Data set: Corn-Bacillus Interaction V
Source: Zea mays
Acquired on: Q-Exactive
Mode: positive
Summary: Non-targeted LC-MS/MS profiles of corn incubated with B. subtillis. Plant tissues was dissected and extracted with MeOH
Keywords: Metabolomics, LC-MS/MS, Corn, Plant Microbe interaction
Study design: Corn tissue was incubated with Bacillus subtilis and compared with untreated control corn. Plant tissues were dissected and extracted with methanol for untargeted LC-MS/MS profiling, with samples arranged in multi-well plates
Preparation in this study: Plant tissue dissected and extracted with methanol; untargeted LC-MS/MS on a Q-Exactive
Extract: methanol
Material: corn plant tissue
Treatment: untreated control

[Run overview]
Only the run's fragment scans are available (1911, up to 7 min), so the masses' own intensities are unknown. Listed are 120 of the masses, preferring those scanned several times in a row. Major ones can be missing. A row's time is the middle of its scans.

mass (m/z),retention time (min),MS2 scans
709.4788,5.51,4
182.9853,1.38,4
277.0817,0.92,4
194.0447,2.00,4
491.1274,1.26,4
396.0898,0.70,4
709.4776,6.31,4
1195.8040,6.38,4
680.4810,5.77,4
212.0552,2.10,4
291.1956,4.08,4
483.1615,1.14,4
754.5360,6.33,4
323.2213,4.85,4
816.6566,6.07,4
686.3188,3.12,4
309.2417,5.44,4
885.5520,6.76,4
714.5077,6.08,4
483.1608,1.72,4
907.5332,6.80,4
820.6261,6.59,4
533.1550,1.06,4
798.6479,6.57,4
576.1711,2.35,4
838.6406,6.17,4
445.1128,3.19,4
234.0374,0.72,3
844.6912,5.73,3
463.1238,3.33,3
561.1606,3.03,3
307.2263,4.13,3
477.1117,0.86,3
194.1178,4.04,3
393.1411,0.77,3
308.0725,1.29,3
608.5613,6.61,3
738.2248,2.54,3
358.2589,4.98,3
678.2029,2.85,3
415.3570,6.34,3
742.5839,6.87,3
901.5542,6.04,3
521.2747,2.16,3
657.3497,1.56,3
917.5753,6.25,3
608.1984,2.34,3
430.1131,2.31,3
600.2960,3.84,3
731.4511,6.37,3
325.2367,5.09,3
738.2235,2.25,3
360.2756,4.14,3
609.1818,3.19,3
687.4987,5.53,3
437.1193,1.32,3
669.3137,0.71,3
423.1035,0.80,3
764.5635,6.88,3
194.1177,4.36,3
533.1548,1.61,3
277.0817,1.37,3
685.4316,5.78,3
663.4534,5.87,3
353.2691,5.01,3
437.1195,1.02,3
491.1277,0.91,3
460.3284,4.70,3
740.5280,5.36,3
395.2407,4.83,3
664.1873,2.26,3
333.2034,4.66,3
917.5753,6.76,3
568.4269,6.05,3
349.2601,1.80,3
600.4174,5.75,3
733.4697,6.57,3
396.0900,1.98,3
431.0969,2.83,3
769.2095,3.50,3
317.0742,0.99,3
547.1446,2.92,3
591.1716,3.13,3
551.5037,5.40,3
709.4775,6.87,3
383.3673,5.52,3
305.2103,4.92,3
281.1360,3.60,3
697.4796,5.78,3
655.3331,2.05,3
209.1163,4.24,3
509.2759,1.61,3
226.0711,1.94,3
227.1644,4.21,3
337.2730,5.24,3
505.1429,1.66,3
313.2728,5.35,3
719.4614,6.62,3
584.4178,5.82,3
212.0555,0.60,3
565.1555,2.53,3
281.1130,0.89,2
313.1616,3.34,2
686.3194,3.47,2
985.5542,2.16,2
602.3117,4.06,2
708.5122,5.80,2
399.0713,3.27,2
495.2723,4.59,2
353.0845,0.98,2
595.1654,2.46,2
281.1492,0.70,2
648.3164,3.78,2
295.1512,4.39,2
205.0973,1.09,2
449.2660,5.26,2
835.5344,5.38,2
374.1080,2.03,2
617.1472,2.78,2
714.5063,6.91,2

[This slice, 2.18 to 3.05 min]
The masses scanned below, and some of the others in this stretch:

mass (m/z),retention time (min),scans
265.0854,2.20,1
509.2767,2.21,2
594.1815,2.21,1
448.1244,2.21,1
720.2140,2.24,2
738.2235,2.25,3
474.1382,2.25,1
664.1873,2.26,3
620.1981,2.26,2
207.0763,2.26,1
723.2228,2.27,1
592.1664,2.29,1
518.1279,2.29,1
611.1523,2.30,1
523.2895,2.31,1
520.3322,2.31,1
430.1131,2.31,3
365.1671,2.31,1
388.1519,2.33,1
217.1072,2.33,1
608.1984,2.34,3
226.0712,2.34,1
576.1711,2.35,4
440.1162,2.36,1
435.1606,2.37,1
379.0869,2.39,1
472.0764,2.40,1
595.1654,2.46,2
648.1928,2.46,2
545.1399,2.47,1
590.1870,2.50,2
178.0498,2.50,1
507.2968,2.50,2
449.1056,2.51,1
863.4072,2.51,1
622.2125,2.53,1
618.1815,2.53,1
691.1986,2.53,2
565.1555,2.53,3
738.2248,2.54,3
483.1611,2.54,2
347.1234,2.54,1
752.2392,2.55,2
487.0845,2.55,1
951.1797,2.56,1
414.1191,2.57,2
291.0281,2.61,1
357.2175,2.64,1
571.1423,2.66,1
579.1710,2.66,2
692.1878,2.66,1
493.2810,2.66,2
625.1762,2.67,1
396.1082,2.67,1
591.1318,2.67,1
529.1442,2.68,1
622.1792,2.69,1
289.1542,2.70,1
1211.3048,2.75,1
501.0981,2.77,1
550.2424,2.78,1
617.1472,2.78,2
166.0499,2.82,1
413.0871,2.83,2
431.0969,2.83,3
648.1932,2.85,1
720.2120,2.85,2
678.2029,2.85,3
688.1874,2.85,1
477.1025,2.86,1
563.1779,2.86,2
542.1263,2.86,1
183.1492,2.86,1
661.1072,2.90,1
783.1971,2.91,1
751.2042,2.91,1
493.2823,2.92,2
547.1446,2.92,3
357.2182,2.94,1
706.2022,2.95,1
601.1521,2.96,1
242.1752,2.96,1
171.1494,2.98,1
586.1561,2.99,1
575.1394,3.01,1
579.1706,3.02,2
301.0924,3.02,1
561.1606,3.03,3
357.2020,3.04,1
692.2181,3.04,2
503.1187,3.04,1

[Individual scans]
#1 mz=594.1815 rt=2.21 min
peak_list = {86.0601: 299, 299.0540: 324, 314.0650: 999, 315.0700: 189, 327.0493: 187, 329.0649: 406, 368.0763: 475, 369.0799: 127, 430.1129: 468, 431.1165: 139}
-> Composition C27H32NO14+; not identified further. Estimated probability 0.96.
Assigned peaks:
m/z 430.1129 C21H20NO9+
m/z 368.0763 C19H14NO7+
m/z 329.0649 C17H13O7+
m/z 327.0493 C17H11O7+
m/z 314.0650 C16H12NO6+
m/z 299.0540 C16H11O6+
m/z 86.0601 C4H8NO+

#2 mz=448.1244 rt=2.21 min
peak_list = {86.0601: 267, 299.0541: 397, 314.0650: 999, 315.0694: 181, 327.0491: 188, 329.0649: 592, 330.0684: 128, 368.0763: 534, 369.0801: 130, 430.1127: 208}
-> C21H22NO10+; most likely C21H21NO10 as [M+H]+. No structure assigned. Estimated probability 0.98.
Assigned peaks:
m/z 430.1127 C21H20NO9+ loss of H2O
m/z 368.0763 C19H14NO7+
m/z 329.0649 C17H13O7+
m/z 327.0491 C17H11O7+
m/z 314.0650 C16H12NO6+
m/z 299.0541 C16H11O6+
m/z 86.0601 C4H8NO+

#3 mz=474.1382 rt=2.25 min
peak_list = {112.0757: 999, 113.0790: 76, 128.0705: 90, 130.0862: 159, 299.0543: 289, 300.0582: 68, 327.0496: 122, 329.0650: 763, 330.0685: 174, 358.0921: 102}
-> C23H24NO10+; most likely C23H23NO10 as [M+H]+. No structure assigned. Estimated probability 0.94.
Assigned peaks:
m/z 358.0921 C18H16NO7+
m/z 329.0650 C17H13O7+
m/z 327.0496 C17H11O7+
m/z 299.0543 C16H11O6+
m/z 130.0862 C6H12NO2+
m/z 128.0705 C6H10NO2+
m/z 112.0757 C6H10NO+

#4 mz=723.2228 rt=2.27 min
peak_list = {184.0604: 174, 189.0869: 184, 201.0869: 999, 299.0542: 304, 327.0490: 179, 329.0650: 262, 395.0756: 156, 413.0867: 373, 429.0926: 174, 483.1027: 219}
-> Unassigned.

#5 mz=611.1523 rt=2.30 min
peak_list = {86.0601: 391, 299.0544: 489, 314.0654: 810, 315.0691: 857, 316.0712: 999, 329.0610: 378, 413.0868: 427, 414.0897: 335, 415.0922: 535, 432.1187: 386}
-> By mass alone: 86.0601 C4H8NO+.

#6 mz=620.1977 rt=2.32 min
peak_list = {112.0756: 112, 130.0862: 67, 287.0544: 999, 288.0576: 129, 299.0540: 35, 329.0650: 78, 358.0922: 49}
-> C29H34NO14+; most likely C29H33NO14 as [M+H]+. No structure assigned. This scan alone may not settle the call. Estimated probability 0.83.
Assigned peaks:
m/z 358.0922 C18H16NO7+
m/z 329.0650 C17H13O7+
m/z 287.0544 C15H11O6+
m/z 130.0862 C6H12NO2+
m/z 112.0756 C6H10NO+

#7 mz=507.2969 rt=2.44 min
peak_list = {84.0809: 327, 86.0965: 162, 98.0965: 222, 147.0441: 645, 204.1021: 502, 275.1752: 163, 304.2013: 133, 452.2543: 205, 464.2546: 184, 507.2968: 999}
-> C29H39N4O4+; most likely C29H38N4O4 as [M+H]+. No structure assigned. Estimated probability 0.88.
Assigned peaks:
m/z 507.2968 C29H39N4O4+ precursor
m/z 464.2546 C27H34N3O4+ loss of C2H5N
m/z 452.2543 C26H34N3O4+ loss of C3H5N
m/z 304.2013 C17H26N3O2+
m/z 275.1752 C16H23N2O2+
m/z 204.1021 C12H14NO2+
m/z 147.0441 C9H7O2+
m/z 98.0965 C6H12N+
m/z 86.0965 C5H12N+
m/z 84.0809 C5H10N+

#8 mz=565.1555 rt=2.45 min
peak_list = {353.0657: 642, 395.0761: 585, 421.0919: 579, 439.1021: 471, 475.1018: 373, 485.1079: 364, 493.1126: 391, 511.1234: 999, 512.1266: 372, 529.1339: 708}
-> Tentatively CC1OC(c2c(O)c(C3OCC(O)C(O)C3O)c3oc(-c4ccc(O)c(O)c4)cc(=O)c3c2O)C(O)C(O)C1O or a related isomer (C26H28O14, [M+H]+). Estimated probability 0.51. Class: Flavonoids.
Assigned peaks:
m/z 529.1339 C26H25O12+ loss of 2 H2O
m/z 511.1234 C26H23O11+ loss of 3 H2O
m/z 493.1126 C26H21O10+
m/z 485.1079 C24H21O11+
m/z 475.1018 C26H19O9+
m/z 439.1021 C23H19O9+
m/z 421.0919 C23H17O8+
m/z 353.0657 C19H13O7+
Structure candidates for C26H28O14 [M+H]+, most likely first:
CC1OC(c2c(O)c(C3OCC(O)C(O)C3O)c3oc(-c4ccc(O)c(O)c4)cc(=O)c3c2O)C(O)C(O)C1O, p=0.18
CC1OC(c2c(O)c(C3OCC(O)C(O)C3O)c(O)c3c(=O)cc(-c4ccc(O)c(O)c4)oc23)C(O)C(O)C1O, p=0.10
not listed, p=0.72

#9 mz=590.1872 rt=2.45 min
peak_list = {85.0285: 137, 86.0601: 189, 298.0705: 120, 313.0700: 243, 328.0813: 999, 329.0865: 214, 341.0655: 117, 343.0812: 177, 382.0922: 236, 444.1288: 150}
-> Ion formula probably C28H32NO13+. Estimated probability 0.59.
Assigned peaks:
m/z 444.1288 C22H22NO9+
m/z 382.0922 C20H16NO7+
m/z 343.0812 C18H15O7+
m/z 341.0655 C18H13O7+
m/z 328.0813 C17H14NO6+
m/z 313.0700 C17H13O6+
m/z 298.0705 C16H12NO5+
m/z 86.0601 C4H8NO+
m/z 85.0285 C4H5O2+

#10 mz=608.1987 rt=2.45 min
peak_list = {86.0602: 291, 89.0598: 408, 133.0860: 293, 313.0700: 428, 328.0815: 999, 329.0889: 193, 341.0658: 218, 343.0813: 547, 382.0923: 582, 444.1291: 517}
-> C28H34NO14+; most likely C28H33NO14 as [M+H]+. No structure assigned. Estimated probability 0.81.
Assigned peaks:
m/z 444.1291 C22H22NO9+
m/z 382.0923 C20H16NO7+
m/z 343.0813 C18H15O7+
m/z 341.0658 C18H13O7+
m/z 329.0889 C17H15NO6+•
m/z 328.0815 C17H14NO6+
m/z 313.0700 C17H13O6+
m/z 133.0860 C6H13O3+
m/z 89.0598 C4H9O2+
m/z 86.0602 C4H8NO+

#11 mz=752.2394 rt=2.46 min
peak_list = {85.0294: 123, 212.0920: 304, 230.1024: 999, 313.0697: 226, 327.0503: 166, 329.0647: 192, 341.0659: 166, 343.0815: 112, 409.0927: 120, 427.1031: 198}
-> Ion formula probably C34H42NO18+. Estimated probability 0.56.
Assigned peaks:
m/z 427.1031 C22H19O9+
m/z 409.0927 C22H17O8+
m/z 343.0815 C18H15O7+
m/z 341.0659 C18H13O7+
m/z 329.0647 C17H13O7+
m/z 327.0503 C17H11O7+
m/z 313.0697 C17H13O6+
m/z 230.1024 C10H16NO5+
m/z 212.0920 C10H14NO4+

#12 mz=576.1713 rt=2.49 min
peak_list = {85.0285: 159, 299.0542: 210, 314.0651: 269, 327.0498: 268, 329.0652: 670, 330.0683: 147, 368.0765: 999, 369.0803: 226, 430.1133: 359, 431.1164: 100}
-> Ion formula probably C27H30NO13+. Estimated probability 0.68.
Assigned peaks:
m/z 430.1133 C21H20NO9+
m/z 368.0765 C19H14NO7+
m/z 329.0652 C17H13O7+
m/z 327.0498 C17H11O7+
m/z 314.0651 C16H12NO6+
m/z 299.0542 C16H11O6+
m/z 85.0285 C4H5O2+

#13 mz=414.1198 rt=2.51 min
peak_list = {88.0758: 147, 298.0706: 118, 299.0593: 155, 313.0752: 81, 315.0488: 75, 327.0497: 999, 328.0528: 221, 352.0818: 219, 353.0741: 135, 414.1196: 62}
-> Ion formula probably C21H20NO8+. This scan alone may not settle the call. Estimated probability 0.76.
Assigned peaks:
m/z 414.1196 C21H20NO8+ precursor
m/z 352.0818 C19H14NO6+ loss of C2H6O2
m/z 327.0497 C17H11O7+ loss of C4H9NO
m/z 315.0488 C16H11O7+ loss of C5H9NO
m/z 298.0706 C16H12NO5+
m/z 88.0758 C4H10NO+

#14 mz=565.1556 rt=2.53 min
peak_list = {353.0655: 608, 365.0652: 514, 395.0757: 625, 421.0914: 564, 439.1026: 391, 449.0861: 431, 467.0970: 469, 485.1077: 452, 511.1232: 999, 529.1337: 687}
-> Tentatively CC1OC(c2c(O)c(C3OCC(O)C(O)C3O)c3oc(-c4ccc(O)c(O)c4)cc(=O)c3c2O)C(O)C(O)C1O or a related isomer (C26H28O14, [M+H]+). Estimated probability 0.51. Class: Flavonoids.
Assigned peaks:
m/z 529.1337 C26H25O12+ loss of 2 H2O
m/z 511.1232 C26H23O11+ loss of 3 H2O
m/z 485.1077 C24H21O11+
m/z 467.0970 C24H19O10+
m/z 449.0861 C24H17O9+
m/z 439.1026 C23H19O9+
m/z 421.0914 C23H17O8+
m/z 353.0655 C19H13O7+
Structure candidates for C26H28O14 [M+H]+, most likely first:
CC1OC(c2c(O)c(C3OCC(O)C(O)C3O)c3oc(-c4ccc(O)c(O)c4)cc(=O)c3c2O)C(O)C(O)C1O, p=0.18
CC1OC(c2c(O)c(C3OCC(O)C(O)C3O)c(O)c3c(=O)cc(-c4ccc(O)c(O)c4)oc23)C(O)C(O)C1O, p=0.10
not listed, p=0.72

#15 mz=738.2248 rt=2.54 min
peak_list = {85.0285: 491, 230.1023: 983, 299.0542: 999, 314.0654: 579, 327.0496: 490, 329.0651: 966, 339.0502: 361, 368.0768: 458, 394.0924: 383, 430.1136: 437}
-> C33H40NO18+; most likely C33H39NO18 as [M+H]+. No structure assigned. Estimated probability 0.89.
Assigned peaks:
m/z 430.1136 C21H20NO9+
m/z 394.0924 C21H16NO7+
m/z 368.0768 C19H14NO7+
m/z 339.0502 C18H11O7+
m/z 329.0651 C17H13O7+
m/z 327.0496 C17H11O7+
m/z 314.0654 C16H12NO6+
m/z 299.0542 C16H11O6+
m/z 230.1023 C10H16NO5+
m/z 85.0285 C4H5O2+

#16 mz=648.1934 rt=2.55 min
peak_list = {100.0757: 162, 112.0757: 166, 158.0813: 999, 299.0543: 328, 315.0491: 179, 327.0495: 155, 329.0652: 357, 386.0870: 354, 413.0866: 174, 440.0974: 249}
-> Ion formula probably C30H34NO15+. This scan alone may not settle the call. Estimated probability 0.73.
Assigned peaks:
m/z 440.0974 C22H18NO9+
m/z 413.0866 C21H17O9+
m/z 386.0870 C19H16NO8+
m/z 329.0652 C17H13O7+
m/z 327.0495 C17H11O7+
m/z 315.0491 C16H11O7+
m/z 299.0543 C16H11O6+
m/z 158.0813 C7H12NO3+
m/z 112.0757 C6H10NO+
m/z 100.0757 C5H10NO+

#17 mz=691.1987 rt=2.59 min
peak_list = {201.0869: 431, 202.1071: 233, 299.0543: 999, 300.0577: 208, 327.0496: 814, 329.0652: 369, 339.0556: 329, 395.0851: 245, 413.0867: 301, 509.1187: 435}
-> Unassigned.

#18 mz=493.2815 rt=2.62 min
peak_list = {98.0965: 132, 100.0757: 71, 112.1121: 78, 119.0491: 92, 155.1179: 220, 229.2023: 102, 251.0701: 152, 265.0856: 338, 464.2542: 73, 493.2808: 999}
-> Tentatively O=C1C2c3cc(ccc3OC2c2ccc(O)cc2)C2CC(O)=NCCCN1CCCCNCCCN2 or a related isomer (C28H36N4O4, [M+H]+). Estimated probability 0.51.
Assigned peaks:
m/z 493.2808 C28H37N4O4+ precursor
m/z 464.2542 C27H34N3O4+ loss of CH3N
m/z 265.0856 C17H13O3+
m/z 251.0701 C16H11O3+
m/z 229.2023 C11H25N4O+
m/z 155.1179 C8H15N2O+
m/z 119.0491 C8H7O+
m/z 112.1121 C7H14N+
m/z 100.0757 C5H10NO+
m/z 98.0965 C6H12N+
Structure candidates for C28H36N4O4 [M+H]+, most likely first:
O=C1C2c3cc(ccc3OC2c2ccc(O)cc2)C2CC(O)=NCCCN1CCCCNCCCN2, p=0.35
O=C1CC2NCCCNCCCCN(CCCN1)C(=O)C=Cc1ccc(O)c(c1)Oc1ccc2cc1, p=0.12
O=C1CC2NCCCNCCCCN(CCCN1)C(=O)C1c3c(cccc32)OC1c1ccc(O)cc1, p=0.11
O=C1CC2NCCCCNCCCN(CCCN1)C(=O)C1c3cc2ccc3OC1c1ccc(O)cc1, p=0.06
not listed, p=0.36

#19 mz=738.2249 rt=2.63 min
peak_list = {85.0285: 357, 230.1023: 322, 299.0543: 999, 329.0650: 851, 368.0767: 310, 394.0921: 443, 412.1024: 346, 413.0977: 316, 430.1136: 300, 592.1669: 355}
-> Ion formula probably C33H40NO18+. Estimated probability 0.56.
Assigned peaks:
m/z 592.1669 C27H30NO14+
m/z 430.1136 C21H20NO9+
m/z 412.1024 C21H18NO8+
m/z 394.0921 C21H16NO7+
m/z 368.0767 C19H14NO7+
m/z 329.0650 C17H13O7+
m/z 299.0543 C16H11O6+
m/z 230.1023 C10H16NO5+
m/z 85.0285 C4H5O2+

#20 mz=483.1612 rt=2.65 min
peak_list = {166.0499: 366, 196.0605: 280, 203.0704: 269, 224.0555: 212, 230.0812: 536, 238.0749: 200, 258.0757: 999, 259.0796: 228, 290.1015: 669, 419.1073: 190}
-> No annotation.

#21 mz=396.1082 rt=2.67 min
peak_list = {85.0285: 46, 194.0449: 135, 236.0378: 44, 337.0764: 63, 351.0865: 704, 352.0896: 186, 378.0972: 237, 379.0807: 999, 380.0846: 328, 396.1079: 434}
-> Ion formula probably C21H18NO7+. Estimated probability 0.77.
Assigned peaks:
m/z 396.1079 C21H18NO7+ precursor
m/z 379.0807 C21H15O7+ loss of NH3
m/z 378.0972 C21H16NO6+ loss of H2O
m/z 351.0865 C20H15O6+ loss of CH3NO
m/z 194.0449 C9H8NO4+
m/z 85.0285 C4H5O2+

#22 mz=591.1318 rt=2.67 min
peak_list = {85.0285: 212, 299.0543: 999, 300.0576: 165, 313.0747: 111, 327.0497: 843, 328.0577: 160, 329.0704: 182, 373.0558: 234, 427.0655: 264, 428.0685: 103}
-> C27H27O15+; most likely C27H26O15 as [M+H]+. No structure assigned. Estimated probability 0.89.
Assigned peaks:
m/z 427.0655 C21H15O10+
m/z 373.0558 C18H13O9+
m/z 329.0704 C10H17O12+
m/z 328.0577 C17H12O7+•
m/z 327.0497 C17H11O7+
m/z 299.0543 C16H11O6+
m/z 85.0285 C4H5O2+

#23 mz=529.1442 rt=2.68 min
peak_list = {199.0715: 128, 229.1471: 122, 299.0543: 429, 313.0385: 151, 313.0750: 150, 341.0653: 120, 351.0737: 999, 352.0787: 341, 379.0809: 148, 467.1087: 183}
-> Ranked ion formulas (unconfirmed): C25H25N2O11+ 0.15.

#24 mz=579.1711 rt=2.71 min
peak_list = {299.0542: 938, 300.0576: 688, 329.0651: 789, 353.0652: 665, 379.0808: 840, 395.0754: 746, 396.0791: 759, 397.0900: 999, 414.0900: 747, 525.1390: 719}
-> Composition C27H31O14+; not identified further. This scan alone may not settle the call. Estimated probability 0.97.
Assigned peaks:
m/z 525.1390 C27H25O11+ loss of 3 H2O
m/z 397.0900 C21H17O8+
m/z 353.0652 C19H13O7+
m/z 329.0651 C17H13O7+
m/z 299.0542 C16H11O6+
Structure candidates for C27H30O14 [M+H]+, most likely first:
Rhoifolin, CC1OC(OC2C(Oc3cc(O)c4c(=O)cc(-c5ccc(O)cc5)oc4c3)OC(CO)C(O)C2O)C(O)C(O)C1O, p=0.15
CC1OC(OC2OC(COc3cc(O)c4c(=O)cc(-c5ccc(O)cc5)oc4c3)C(O)C(O)C2O)C(O)C(O)C1O, p=0.06
Cc1c(OC2OC(CO)C(O)C(O)C2OC2OC(C)C(O)C(O)C2O)cc2c(c1O)C(=O)c1ccc(O)cc1C2=O, p=0.05
CC1OC(OC2C(Oc3ccc(-c4coc5cc(O)cc(O)c5c4=O)cc3)OC(CO)C(O)C2O)C(O)C(O)C1O, p=0.03
Isorhoifolin, CC1OC(OCC2OC(Oc3cc(O)c4c(=O)cc(-c5ccc(O)cc5)oc4c3)C(O)C(O)C2O)C(O)C(O)C1O, p=0.03
not listed, p=0.68

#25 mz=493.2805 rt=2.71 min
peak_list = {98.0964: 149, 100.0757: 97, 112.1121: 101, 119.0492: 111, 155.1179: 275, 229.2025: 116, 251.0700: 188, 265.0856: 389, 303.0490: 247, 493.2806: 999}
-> Tentatively O=C1C2c3cc(ccc3OC2c2ccc(O)cc2)C2CC(O)=NCCCN1CCCCNCCCN2 or a related isomer (C28H36N4O4, [M+H]+). Estimated probability 0.51. Class: 2-arylbenzofuran flavonoids.
Assigned peaks:
m/z 493.2806 C28H37N4O4+ precursor
m/z 265.0856 C17H13O3+
m/z 251.0700 C16H11O3+
m/z 229.2025 C11H25N4O+
m/z 155.1179 C8H15N2O+
m/z 119.0492 C8H7O+
m/z 112.1121 C7H14N+
m/z 100.0757 C5H10NO+
m/z 98.0964 C6H12N+
Structure candidates for C28H36N4O4 [M+H]+, most likely first:
O=C1C2c3cc(ccc3OC2c2ccc(O)cc2)C2CC(O)=NCCCN1CCCCNCCCN2, p=0.38
O=C1CC2NCCCNCCCCN(CCCN1)C(=O)C=Cc1ccc(O)c(c1)Oc1ccc2cc1, p=0.10
O=C1CC2NCCCNCCCCN(CCCN1)C(=O)C1c3c(cccc32)OC1c1ccc(O)cc1, p=0.05
not listed, p=0.47

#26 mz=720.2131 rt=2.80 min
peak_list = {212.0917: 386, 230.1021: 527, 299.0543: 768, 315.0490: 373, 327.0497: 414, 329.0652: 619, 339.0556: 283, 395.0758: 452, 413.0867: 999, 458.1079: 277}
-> Ion formula probably C33H38NO17+. Another ion of the same compound would help confirm this. Estimated probability 0.50.
Assigned peaks:
m/z 458.1079 C22H20NO10+
m/z 413.0867 C21H17O9+
m/z 395.0758 C21H15O8+
m/z 339.0556 C11H15O12+
m/z 329.0652 C17H13O7+
m/z 327.0497 C17H11O7+
m/z 315.0490 C16H11O7+
m/z 299.0543 C16H11O6+
m/z 230.1021 C10H16NO5+
m/z 212.0917 C10H14NO4+

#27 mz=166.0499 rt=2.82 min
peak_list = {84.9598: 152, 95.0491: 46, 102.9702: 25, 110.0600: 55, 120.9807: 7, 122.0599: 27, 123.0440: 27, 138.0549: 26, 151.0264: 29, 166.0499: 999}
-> Reads as calcium adduct ion (CaC2H12N3O3+). Estimated probability 0.59.

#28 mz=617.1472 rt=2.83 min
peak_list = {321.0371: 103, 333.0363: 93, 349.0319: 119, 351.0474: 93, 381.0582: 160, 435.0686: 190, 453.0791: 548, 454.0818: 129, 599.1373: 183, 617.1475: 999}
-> Likely 2''-O-rhamnosylisoorietin, CC1OC(OC2C(c3c(O)cc4oc(-c5ccc(O)c(O)c5)cc(=O)c4c3O)OC(CO)C(O)C2O)C(O)C(O)C1O or a close isomer (C27H30O15, [M+Na]+). Estimated probability 0.85.
Assigned peaks:
m/z 617.1475 C27H30NaO15+ precursor
m/z 599.1373 C27H28NaO14+ loss of H2O
m/z 453.0791 C21H18NaO10+
m/z 435.0686 C21H16NaO9+
m/z 381.0582 C18H14NaO8+
m/z 351.0474 C17H12NaO7+
m/z 349.0319 C17H10NaO7+
m/z 333.0363 C17H10NaO6+
m/z 321.0371 C16H10NaO6+
Structure candidates for C27H30O15 [M+Na]+, most likely first:
2''-O-rhamnosylisoorietin, CC1OC(OC2C(c3c(O)cc4oc(-c5ccc(O)c(O)c5)cc(=O)c4c3O)OC(CO)C(O)C2O)C(O)C(O)C1O, p=0.33
Orientin 2''-O-rhamnoside, CC1OC(OC2C(c3c(O)cc(O)c4c(=O)cc(-c5ccc(O)c(O)c5)oc34)OC(CO)C(O)C2O)C(O)C(O)C1O, p=0.04
not listed, p=0.63

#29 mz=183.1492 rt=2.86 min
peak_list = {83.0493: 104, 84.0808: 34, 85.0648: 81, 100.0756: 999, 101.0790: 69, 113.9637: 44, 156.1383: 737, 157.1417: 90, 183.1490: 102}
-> C10H19N2O+; most likely C10H18N2O as [M+H]+. No structure assigned. Estimated probability 0.98.
Assigned peaks:
m/z 183.1490 C10H19N2O+ precursor
m/z 156.1383 C9H18NO+ loss of HCN
m/z 100.0756 C5H10NO+ loss of C5H9N
m/z 85.0648 C5H9O+ loss of C5H10N2
m/z 83.0493 C5H7O+

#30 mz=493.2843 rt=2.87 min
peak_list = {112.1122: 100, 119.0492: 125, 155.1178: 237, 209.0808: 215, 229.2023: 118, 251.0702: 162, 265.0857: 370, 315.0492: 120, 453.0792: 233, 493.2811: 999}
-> Tentatively O=C1C2c3cc(ccc3OC2c2ccc(O)cc2)C2CC(O)=NCCCN1CCCCNCCCN2 or a related isomer (C28H36N4O4, [M+H]+). Estimated probability 0.51.
Assigned peaks:
m/z 493.2811 C28H37N4O4+ precursor
m/z 265.0857 C17H13O3+
m/z 251.0702 C16H11O3+
m/z 229.2023 C11H25N4O+
m/z 209.0808 C11H13O4+
m/z 155.1178 C8H15N2O+
m/z 119.0492 C8H7O+
m/z 112.1122 C7H14N+
Structure candidates for C28H36N4O4 [M+H]+, most likely first:
O=C1C2c3cc(ccc3OC2c2ccc(O)cc2)C2CC(O)=NCCCN1CCCCNCCCN2, p=0.38
O=C1CC2NCCCNCCCCN(CCCN1)C(=O)C=Cc1ccc(O)c(c1)Oc1ccc2cc1, p=0.12
O=C1CC2NCCCNCCCCN(CCCN1)C(=O)C1c3c(cccc32)OC1c1ccc(O)cc1, p=0.06
not listed, p=0.44

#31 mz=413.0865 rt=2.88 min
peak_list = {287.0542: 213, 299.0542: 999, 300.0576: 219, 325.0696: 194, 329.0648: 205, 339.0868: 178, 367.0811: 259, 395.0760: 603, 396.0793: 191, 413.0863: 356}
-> Composition C21H17O9+; not identified further. Estimated probability 0.99.
Assigned peaks:
m/z 413.0863 C21H17O9+ precursor
m/z 395.0760 C21H15O8+ loss of H2O
m/z 367.0811 C20H15O7+ loss of CH2O2
m/z 339.0868 C19H15O6+ loss of C2H2O3
m/z 329.0648 C17H13O7+ loss of C4H4O2
m/z 325.0696 C18H13O6+ loss of C3H4O3
m/z 299.0542 C16H11O6+
m/z 287.0542 C15H11O6+

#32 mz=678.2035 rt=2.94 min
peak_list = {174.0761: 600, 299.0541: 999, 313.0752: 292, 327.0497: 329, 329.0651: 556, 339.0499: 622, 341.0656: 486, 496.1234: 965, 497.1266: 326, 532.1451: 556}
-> C31H36NO16+; most likely C31H35NO16 as [M+H]+. No structure assigned. Estimated probability 0.74.
Assigned peaks:
m/z 532.1451 C25H26NO12+
m/z 496.1234 C25H22NO10+
m/z 341.0656 C18H13O7+
m/z 339.0499 C18H11O7+
m/z 329.0651 C17H13O7+
m/z 327.0497 C17H11O7+
m/z 313.0752 C10H17O11+
m/z 299.0541 C16H11O6+
m/z 174.0761 C7H12NO4+

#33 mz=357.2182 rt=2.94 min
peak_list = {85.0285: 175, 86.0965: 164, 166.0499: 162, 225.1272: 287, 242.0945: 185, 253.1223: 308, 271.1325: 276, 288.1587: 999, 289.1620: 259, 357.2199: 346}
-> By mass alone: 86.0965 C5H12N+, 85.0285 C4H5O2+. Commonly read as 86.0965 (leucine or isoleucine immonium), though other structures fit. Ranked ion formulas (unconfirmed): C21H29N2O3+ 0.14.

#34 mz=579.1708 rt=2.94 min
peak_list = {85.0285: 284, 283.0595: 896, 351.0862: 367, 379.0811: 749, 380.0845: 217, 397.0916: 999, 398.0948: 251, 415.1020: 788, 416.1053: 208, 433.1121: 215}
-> Level 3: C27H30O14 | [M+H]+ | isovitexin 2''-O-rhamnoside or isomer | CC1OC(OC2C(c3c(O)cc4oc(-c5ccc(O)cc5)cc(=O)c4c3O)OC(CO)C(O)C2O)C(O)C(O)C1O The spectrum does not separate it from Vitexin-2''-O-rhamnoside (CC1OC(OC2C(c3c(O)cc(O)c4c(=O)cc(-c5ccc(O)cc5)oc34)OC(CO)C(O)C2O)C(O)C(O)C1O). Belongs to Phenylpropanoids and polyketides > Flavonoids.
Assigned peaks:
m/z 433.1121 C21H21O10+
m/z 415.1020 C21H19O9+
m/z 397.0916 C21H17O8+
m/z 351.0862 C20H15O6+
m/z 283.0595 C16H11O5+
m/z 85.0285 C4H5O2+

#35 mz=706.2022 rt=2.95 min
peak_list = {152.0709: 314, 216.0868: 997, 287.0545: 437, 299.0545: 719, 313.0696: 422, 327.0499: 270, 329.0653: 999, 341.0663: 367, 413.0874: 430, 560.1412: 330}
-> By mass alone: 152.0709 C8H10NO2+.

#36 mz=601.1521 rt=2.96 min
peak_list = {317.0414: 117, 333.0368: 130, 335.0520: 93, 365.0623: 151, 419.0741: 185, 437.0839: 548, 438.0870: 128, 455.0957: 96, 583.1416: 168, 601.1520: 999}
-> Comes out with scan 34, and the two masses fit one molecule, C27H30O14, as [M+H]+ there and [M+Na]+ here. Level 3: C27H30O14 | [M+Na]+ | isovitexin 2''-O-rhamnoside or isomer | CC1OC(OC2C(c3c(O)cc4oc(-c5ccc(O)cc5)cc(=O)c4c3O)OC(CO)C(O)C2O)C(O)C(O)C1O. Belongs to Flavonoids.
Assigned peaks:
m/z 601.1520 C27H30NaO14+ precursor
m/z 583.1416 C27H28NaO13+ loss of H2O
m/z 455.0957 C21H20NaO10+
m/z 437.0839 C21H18NaO9+
m/z 419.0741 C21H16NaO8+
m/z 365.0623 C18H14NaO7+
m/z 335.0520 C17H12NaO6+

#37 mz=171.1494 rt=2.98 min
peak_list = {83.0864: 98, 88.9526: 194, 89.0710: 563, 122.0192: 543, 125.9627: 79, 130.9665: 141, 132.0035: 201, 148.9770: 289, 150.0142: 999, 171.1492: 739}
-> Ion formula probably C9H19N2O+. This spectrum alone may not be enough to confirm it. Some main peaks are unassigned, so the spectrum may be mixed.

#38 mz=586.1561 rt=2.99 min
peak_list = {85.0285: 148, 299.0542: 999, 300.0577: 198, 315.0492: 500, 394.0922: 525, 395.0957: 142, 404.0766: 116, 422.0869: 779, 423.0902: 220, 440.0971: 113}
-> Ion formula probably C28H28NO13+. Estimated probability 0.83.
Assigned peaks:
m/z 440.0971 C22H18NO9+
m/z 422.0869 C22H16NO8+
m/z 404.0766 C22H14NO7+
m/z 394.0922 C21H16NO7+
m/z 315.0492 C16H11O7+
m/z 299.0542 C16H11O6+
m/z 85.0285 C4H5O2+

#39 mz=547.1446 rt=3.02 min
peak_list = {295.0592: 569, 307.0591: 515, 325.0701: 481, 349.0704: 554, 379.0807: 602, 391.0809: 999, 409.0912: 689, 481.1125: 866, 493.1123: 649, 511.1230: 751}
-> Composition C26H27O13+; not identified further. Estimated probability 1.00. Class: Flavonoids.
Assigned peaks:
m/z 511.1230 C26H23O11+ loss of 2 H2O
m/z 493.1123 C26H21O10+ loss of 3 H2O
m/z 481.1125 C25H21O10+
m/z 409.0912 C22H17O8+
m/z 379.0807 C21H15O7+
m/z 349.0704 C20H13O6+
m/z 325.0701 C18H13O6+
m/z 307.0591 C18H11O5+
m/z 295.0592 C17H11O5+

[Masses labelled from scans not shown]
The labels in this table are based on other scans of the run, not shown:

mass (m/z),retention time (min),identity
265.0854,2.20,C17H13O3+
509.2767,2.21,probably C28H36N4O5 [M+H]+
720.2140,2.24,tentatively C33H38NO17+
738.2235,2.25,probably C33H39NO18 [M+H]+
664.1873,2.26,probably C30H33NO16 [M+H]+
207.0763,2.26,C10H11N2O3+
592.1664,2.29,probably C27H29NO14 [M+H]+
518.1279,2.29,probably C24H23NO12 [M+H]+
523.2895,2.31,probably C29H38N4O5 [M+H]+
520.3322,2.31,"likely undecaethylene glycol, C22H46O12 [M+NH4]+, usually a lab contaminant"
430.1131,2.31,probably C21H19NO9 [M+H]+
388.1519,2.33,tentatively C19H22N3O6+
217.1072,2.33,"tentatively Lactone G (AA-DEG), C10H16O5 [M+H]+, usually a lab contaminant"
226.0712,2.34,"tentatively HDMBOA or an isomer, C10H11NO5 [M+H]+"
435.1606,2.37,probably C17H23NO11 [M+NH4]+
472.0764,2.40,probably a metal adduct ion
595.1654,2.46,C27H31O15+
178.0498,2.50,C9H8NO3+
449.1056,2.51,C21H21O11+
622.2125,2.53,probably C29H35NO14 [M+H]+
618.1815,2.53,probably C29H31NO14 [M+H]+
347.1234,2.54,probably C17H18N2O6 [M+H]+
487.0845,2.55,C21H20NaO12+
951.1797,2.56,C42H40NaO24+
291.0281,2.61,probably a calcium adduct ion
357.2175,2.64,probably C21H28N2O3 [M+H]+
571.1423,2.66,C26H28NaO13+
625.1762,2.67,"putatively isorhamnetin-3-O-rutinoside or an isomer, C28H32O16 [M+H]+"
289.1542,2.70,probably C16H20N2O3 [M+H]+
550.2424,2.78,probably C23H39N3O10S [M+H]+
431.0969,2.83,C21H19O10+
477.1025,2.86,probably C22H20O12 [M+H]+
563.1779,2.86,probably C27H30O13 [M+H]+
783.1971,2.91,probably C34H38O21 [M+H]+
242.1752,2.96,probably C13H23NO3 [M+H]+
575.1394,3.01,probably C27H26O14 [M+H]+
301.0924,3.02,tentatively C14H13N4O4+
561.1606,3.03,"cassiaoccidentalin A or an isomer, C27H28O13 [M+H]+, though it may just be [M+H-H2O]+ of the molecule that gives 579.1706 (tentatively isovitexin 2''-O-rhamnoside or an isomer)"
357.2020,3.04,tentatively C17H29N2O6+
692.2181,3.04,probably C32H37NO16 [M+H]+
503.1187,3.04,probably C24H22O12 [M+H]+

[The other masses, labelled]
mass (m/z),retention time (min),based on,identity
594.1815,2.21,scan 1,C27H32NO14+
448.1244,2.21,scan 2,probably C21H21NO10 [M+H]+
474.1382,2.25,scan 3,probably C23H23NO10 [M+H]+
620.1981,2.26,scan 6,probably C29H33NO14 [M+H]+
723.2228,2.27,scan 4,unknown
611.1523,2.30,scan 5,unknown
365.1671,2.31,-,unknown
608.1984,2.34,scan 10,probably C28H33NO14 [M+H]+
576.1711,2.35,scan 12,tentatively C27H30NO13+
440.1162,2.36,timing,probably [M+Na]+ of the molecule that gives 435.1606 (C17H23NO11)
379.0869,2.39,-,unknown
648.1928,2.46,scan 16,tentatively C30H34NO15+
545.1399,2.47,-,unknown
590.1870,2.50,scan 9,tentatively C28H32NO13+
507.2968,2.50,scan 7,probably C29H38N4O4 [M+H]+
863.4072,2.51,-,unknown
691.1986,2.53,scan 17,unknown
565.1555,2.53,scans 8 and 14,"tentatively CC1OC(c2c(O)c(C3OCC(O)C(O)C3O)c3oc(-c4ccc(O)c(O)c4)cc(=O)c3c2O)C(O)C(O)C1O or an isomer, C26H28O14 [M+H]+"
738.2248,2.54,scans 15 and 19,probably C33H39NO18 [M+H]+
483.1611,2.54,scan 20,unknown
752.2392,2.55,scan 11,tentatively C34H42NO18+
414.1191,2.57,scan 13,tentatively C21H20NO8+
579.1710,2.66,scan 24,probably C27H31O14+
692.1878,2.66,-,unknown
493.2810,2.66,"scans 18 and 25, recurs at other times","tentatively O=C1C2c3cc(ccc3OC2c2ccc(O)cc2)C2CC(O)=NCCCN1CCCCNCCCN2 or an isomer, C28H36N4O4 [M+H]+ (perhaps background, or a peak's tail)"
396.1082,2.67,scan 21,tentatively C21H18NO7+
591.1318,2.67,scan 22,probably C27H26O15 [M+H]+
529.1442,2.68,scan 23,unknown
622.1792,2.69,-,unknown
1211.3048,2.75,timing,probably [2M+Na]+ of the molecule that gives 617.1472 (likely 2''-O-rhamnosylisoorietin or an isomer)
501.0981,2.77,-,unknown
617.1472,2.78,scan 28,"likely 2''-O-rhamnosylisoorietin or an isomer, C27H30O15 [M+Na]+"
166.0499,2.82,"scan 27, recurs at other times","probably a calcium adduct ion (perhaps background, or a peak's tail)"
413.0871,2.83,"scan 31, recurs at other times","C21H17O9+ (perhaps background, or a peak's tail)"
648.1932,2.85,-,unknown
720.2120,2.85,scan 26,tentatively C33H38NO17+
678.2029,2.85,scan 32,probably C31H35NO16 [M+H]+
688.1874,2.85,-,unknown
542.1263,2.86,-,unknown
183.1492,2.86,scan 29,probably C10H18N2O [M+H]+
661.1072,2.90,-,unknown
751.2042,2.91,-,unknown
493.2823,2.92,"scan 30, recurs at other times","tentatively O=C1C2c3cc(ccc3OC2c2ccc(O)cc2)C2CC(O)=NCCCN1CCCCNCCCN2 or an isomer, C28H36N4O4 [M+H]+ (perhaps background, or a peak's tail)"
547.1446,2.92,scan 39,C26H27O13+
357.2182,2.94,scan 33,unknown
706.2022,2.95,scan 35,unknown
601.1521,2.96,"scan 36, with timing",probably [M+Na]+ of the molecule that gives 579.1706 (tentatively isovitexin 2''-O-rhamnoside or an isomer)
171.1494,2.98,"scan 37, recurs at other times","tentatively C9H19N2O+ (the spectrum may be mixed) (perhaps background, or a peak's tail)"
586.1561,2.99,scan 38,tentatively C28H28NO13+
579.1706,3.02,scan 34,"tentatively isovitexin 2''-O-rhamnoside or an isomer, C27H30O14 [M+H]+"

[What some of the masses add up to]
- At 2.37 min, 2 masses probably come from one molecule, C17H23NO11: 435.1606 [M+NH4]+ and 440.1162 [M+Na]+.
- At 2.78 min, 2 masses probably come from one molecule, likely 2''-O-rhamnosylisoorietin or an isomer (C27H30O15): 617.1472 [M+Na]+ and 1211.3048 [2M+Na]+.
- At 3.02 min, 2 masses probably come from one molecule, tentatively isovitexin 2''-O-rhamnoside or an isomer (C27H30O14): 579.1706 [M+H]+ and 601.1521 [M+Na]+.